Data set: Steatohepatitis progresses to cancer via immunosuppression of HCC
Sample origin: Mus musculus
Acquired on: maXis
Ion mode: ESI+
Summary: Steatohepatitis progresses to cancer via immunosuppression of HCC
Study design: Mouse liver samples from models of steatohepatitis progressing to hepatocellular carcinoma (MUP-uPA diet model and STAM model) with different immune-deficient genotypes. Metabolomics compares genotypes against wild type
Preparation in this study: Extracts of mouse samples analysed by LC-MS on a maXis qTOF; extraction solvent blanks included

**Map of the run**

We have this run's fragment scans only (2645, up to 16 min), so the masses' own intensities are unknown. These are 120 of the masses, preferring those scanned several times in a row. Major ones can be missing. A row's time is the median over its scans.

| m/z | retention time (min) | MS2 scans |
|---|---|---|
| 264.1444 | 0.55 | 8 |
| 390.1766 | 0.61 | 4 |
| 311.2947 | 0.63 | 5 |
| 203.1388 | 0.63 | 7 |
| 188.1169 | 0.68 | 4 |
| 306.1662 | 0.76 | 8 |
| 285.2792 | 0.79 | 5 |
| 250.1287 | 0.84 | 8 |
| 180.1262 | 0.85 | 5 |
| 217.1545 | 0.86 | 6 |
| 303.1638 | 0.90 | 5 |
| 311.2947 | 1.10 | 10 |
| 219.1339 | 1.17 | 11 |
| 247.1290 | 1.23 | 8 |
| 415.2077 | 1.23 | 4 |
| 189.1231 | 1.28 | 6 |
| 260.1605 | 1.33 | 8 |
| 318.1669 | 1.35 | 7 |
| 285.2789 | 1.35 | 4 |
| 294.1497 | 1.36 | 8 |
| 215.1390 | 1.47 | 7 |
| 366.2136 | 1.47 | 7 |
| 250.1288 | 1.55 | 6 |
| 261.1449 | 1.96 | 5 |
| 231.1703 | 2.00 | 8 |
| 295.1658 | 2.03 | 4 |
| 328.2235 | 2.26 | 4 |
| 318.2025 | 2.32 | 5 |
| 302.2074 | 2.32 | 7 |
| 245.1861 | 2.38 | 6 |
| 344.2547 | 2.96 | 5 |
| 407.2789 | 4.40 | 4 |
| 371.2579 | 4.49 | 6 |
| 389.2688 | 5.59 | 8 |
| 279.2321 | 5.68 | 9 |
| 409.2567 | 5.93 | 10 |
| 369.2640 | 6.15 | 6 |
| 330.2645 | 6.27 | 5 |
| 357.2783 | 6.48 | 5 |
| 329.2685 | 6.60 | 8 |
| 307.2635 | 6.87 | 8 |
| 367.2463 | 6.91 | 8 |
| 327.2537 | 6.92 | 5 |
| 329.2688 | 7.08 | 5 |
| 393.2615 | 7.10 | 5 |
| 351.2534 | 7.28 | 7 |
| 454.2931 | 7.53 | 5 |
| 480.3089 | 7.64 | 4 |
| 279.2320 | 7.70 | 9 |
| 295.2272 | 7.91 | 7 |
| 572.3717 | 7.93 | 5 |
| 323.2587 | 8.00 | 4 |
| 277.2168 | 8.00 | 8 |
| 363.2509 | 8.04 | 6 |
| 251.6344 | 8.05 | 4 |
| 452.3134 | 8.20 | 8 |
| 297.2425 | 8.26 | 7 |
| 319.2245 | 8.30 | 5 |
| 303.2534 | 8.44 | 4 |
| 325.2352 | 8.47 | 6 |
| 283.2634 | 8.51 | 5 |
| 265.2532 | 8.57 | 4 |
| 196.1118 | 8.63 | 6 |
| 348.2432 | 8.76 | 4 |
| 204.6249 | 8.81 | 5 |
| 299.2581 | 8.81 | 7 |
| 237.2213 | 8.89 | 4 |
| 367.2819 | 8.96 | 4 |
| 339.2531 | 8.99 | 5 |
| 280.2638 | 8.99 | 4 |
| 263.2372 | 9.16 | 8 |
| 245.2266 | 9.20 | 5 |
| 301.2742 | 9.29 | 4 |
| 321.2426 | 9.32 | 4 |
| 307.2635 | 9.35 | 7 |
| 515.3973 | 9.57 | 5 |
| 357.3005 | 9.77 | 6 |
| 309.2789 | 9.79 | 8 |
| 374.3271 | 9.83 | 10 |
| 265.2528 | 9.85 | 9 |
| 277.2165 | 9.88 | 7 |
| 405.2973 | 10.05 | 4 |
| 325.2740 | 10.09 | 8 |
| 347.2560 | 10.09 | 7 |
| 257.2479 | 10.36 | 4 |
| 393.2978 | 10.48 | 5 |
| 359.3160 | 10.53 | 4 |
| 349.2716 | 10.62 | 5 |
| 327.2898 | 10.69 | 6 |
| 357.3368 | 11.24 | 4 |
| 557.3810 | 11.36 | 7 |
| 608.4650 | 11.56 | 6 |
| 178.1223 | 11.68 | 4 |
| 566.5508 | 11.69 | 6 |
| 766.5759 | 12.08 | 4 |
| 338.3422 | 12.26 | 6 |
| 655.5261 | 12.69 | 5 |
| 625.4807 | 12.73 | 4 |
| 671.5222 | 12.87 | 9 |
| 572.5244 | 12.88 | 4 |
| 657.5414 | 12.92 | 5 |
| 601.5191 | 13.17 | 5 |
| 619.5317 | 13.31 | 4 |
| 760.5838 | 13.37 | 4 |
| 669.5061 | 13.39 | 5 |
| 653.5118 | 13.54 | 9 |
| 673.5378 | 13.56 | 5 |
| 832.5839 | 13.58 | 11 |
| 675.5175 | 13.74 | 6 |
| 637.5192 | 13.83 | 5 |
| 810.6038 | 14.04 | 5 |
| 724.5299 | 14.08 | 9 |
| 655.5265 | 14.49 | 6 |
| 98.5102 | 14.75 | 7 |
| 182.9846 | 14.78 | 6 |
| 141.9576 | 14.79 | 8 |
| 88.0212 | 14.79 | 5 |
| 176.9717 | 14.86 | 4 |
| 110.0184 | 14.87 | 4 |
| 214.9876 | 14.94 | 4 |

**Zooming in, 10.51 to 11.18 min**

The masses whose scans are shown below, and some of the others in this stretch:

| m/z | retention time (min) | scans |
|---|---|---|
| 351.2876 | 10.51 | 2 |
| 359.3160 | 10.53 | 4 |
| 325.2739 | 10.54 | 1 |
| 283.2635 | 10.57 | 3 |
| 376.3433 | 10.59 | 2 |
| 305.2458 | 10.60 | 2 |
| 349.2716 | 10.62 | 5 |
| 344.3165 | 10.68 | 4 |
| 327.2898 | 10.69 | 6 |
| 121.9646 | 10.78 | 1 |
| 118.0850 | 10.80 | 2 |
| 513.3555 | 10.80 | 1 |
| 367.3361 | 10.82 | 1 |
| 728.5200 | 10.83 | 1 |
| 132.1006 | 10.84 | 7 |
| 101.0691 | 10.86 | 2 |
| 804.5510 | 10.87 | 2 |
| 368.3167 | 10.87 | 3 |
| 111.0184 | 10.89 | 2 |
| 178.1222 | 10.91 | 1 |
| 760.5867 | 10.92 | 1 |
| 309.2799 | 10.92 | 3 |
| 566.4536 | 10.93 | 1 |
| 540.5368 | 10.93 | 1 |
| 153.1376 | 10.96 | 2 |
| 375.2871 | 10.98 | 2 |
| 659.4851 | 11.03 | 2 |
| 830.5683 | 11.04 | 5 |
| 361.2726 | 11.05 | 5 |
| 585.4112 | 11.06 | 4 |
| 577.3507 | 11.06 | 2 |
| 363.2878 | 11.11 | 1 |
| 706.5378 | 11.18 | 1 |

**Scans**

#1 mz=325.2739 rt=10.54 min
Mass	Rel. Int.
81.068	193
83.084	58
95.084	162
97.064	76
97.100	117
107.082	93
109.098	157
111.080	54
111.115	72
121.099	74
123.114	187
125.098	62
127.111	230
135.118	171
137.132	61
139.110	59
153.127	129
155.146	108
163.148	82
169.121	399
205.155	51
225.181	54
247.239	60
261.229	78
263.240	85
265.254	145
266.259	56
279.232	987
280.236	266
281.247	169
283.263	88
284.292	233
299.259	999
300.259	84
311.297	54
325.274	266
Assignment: Ion formula probably C20H37O3+.

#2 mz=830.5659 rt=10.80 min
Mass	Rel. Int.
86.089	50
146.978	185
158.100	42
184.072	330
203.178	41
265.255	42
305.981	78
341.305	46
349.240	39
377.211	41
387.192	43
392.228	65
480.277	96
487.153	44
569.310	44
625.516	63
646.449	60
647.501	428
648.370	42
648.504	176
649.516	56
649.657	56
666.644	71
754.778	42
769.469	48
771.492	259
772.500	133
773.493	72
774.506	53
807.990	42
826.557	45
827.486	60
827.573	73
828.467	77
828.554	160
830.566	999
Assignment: Likely formula C46H82NO8P ([M+Na]+, ion C46H82NNaO8P+). Likely class: Glycerophospholipids.
Peak assignments: 203.178 = C15H23+; 341.305 = C21H41O3+; 377.211 = C25H29O3+; 569.310 = C29H48NO8P+•; 771.492 = C43H73NaO8P+; 772.500 = C43H74NaO8P+•; 773.493 = C42H73NNaO8P+•; 830.566 = C46H82NNaO8P+ (precursor)

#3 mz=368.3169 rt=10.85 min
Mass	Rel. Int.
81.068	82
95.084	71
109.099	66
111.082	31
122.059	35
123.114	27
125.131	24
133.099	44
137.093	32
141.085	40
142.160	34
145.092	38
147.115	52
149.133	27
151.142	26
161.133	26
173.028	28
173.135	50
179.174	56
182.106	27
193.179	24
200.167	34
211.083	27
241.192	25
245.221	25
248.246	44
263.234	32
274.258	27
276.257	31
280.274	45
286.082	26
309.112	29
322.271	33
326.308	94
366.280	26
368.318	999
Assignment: Fragments with one fitting formula: 147.115 C11H15+.

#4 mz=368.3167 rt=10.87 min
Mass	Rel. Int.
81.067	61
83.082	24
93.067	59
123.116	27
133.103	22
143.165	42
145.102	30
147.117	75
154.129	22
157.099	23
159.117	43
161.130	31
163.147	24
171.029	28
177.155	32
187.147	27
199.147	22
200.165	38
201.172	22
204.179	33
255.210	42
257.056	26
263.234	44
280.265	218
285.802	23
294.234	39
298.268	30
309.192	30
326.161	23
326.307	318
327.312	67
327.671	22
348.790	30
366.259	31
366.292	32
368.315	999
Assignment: Ion formula probably C22H42NO3+. This scan alone may not settle the call.

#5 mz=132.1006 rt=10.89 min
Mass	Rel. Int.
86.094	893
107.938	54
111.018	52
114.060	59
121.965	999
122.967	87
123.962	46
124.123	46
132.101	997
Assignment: Mass differences fit CH2O2 to 86.094.

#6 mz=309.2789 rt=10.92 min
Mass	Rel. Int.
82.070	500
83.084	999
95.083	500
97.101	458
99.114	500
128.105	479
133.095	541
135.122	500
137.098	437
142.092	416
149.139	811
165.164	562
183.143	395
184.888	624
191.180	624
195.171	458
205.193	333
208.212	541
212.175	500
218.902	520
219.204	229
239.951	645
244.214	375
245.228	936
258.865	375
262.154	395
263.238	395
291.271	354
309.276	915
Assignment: Composition C20H37O2+; not identified further. Some main peaks are unassigned, so the spectrum may be mixed.

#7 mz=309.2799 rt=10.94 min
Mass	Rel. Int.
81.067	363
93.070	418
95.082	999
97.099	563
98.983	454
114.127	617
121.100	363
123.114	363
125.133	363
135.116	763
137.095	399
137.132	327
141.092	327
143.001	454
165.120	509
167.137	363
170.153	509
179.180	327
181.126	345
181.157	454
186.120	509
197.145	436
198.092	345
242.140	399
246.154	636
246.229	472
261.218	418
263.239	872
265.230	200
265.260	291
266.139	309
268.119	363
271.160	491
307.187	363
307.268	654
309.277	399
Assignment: Composition C20H37O2+; not identified further. This scan alone may not settle the call. Some main peaks are unassigned, so the spectrum may be mixed.

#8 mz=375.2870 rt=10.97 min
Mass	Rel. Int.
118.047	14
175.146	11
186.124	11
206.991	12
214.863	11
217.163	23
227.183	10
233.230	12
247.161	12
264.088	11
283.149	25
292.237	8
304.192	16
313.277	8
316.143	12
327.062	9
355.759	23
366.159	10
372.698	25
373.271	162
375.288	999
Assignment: Ion formula probably C24H39O3+. This scan alone may not settle the call.

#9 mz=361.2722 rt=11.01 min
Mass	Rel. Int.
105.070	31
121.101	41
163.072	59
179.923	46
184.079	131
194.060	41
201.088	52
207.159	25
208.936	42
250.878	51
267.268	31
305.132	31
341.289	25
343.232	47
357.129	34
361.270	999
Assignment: Fragments with one fitting formula: 121.101 C9H13+, 105.070 C8H9+.

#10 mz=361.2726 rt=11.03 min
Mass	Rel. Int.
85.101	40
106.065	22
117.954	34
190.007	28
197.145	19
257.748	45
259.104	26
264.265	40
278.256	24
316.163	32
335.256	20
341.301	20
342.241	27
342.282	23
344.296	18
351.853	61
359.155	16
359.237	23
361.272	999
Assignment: Ion formula probably C23H37O3+. May be an in-source fragment.

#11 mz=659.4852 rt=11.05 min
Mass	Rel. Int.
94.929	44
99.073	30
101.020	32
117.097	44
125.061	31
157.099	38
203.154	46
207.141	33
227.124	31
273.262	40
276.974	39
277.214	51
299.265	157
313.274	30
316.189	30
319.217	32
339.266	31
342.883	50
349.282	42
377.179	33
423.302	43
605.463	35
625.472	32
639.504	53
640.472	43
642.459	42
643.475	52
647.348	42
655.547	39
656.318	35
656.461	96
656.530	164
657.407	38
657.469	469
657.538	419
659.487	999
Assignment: Ion formula probably C40H67O7+. This scan alone may not settle the call.

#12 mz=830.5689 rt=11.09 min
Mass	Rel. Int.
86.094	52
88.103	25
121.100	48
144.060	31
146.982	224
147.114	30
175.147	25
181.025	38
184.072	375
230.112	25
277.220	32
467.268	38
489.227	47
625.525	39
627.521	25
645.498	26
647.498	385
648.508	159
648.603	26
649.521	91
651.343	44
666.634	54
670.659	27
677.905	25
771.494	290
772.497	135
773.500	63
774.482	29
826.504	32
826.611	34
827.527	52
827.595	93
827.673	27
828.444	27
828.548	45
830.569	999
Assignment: Mass differences fit C3H9N to 771.494. Fragments with one fitting formula: 121.100 C9H13+.

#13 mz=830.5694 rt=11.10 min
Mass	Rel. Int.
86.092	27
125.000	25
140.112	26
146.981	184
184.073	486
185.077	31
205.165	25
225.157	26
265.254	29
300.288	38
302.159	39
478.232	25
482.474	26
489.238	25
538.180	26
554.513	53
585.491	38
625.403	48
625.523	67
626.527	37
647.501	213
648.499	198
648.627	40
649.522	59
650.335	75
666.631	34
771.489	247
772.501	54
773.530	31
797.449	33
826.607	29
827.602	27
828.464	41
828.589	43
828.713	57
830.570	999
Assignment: Probably PC 40:8, C48H80NO8P, as [M+H]+.
Peak assignments: 125.000 = C2H6O4P+; 184.073 = C5H15NO4P+; 300.288 = C18H38NO2+; 478.232 = C25H37NO6P+; 489.238 = C27H38O6P+; 554.513 = C34H68NO4+; 771.489 = C45H72O8P+; 772.501 = C45H73O8P+•; 830.570 = C48H81NO8P+ (precursor)

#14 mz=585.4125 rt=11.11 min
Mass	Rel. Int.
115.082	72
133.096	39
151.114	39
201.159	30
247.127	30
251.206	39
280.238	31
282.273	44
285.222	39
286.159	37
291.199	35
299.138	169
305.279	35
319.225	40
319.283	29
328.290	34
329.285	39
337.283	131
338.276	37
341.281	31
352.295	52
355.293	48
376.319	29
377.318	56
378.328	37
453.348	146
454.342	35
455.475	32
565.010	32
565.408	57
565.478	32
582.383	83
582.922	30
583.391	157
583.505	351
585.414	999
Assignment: Ion formula probably C36H57O6+. This scan alone may not settle the call.

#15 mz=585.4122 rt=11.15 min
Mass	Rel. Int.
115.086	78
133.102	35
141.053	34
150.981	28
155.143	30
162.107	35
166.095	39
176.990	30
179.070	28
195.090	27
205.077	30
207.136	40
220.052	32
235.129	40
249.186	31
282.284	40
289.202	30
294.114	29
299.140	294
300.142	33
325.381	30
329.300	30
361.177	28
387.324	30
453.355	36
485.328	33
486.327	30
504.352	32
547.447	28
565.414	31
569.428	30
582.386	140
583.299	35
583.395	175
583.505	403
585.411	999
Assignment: Ion formula probably C36H57O6+. This scan alone may not settle the call.

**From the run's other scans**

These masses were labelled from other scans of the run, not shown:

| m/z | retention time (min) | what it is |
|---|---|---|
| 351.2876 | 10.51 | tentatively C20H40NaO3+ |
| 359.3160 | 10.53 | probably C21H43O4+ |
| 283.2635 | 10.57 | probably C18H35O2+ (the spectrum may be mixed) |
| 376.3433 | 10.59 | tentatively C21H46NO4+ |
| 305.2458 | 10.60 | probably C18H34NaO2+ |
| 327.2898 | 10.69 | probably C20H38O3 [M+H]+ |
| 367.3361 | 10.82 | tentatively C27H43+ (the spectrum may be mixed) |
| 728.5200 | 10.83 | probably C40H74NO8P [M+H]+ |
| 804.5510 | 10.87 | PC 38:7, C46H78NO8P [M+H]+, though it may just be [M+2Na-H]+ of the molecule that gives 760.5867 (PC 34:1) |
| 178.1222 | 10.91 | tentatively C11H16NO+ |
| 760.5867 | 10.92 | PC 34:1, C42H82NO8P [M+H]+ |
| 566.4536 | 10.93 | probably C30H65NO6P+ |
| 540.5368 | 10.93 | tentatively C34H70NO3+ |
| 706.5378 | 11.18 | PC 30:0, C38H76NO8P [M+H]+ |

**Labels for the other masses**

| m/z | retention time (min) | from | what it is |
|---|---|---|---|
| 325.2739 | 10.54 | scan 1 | tentatively C20H37O3+ |
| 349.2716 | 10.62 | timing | probably [M+Na]+ of the molecule that gives 327.2898 (C20H38O3) |
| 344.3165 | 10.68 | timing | probably [M+NH4]+ of the molecule that gives 327.2898 (C20H38O3) |
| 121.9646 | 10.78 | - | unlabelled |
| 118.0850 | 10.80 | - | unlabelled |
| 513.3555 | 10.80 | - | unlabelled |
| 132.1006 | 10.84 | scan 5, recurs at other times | unlabelled (perhaps background, or a peak's tail) |
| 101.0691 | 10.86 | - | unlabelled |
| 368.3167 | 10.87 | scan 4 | tentatively C22H42NO3+ |
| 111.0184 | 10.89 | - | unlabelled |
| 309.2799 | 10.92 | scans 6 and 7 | probably C20H37O2+ (the spectrum may be mixed) |
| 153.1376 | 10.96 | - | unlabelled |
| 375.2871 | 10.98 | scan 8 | tentatively C24H39O3+ |
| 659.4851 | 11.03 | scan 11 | tentatively C40H67O7+ |
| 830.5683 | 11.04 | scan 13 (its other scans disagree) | likely PC 40:8, C48H80NO8P [M+H]+ |
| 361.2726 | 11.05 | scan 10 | tentatively C23H37O3+ |
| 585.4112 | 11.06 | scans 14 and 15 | tentatively C36H57O6+ |
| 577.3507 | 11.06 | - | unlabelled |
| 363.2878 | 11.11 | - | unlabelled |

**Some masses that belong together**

- At 10.69 min, 3 masses probably come from one molecule, C20H38O3: 327.2898 [M+H]+, 349.2716 [M+Na]+ and 344.3165 [M+NH4]+.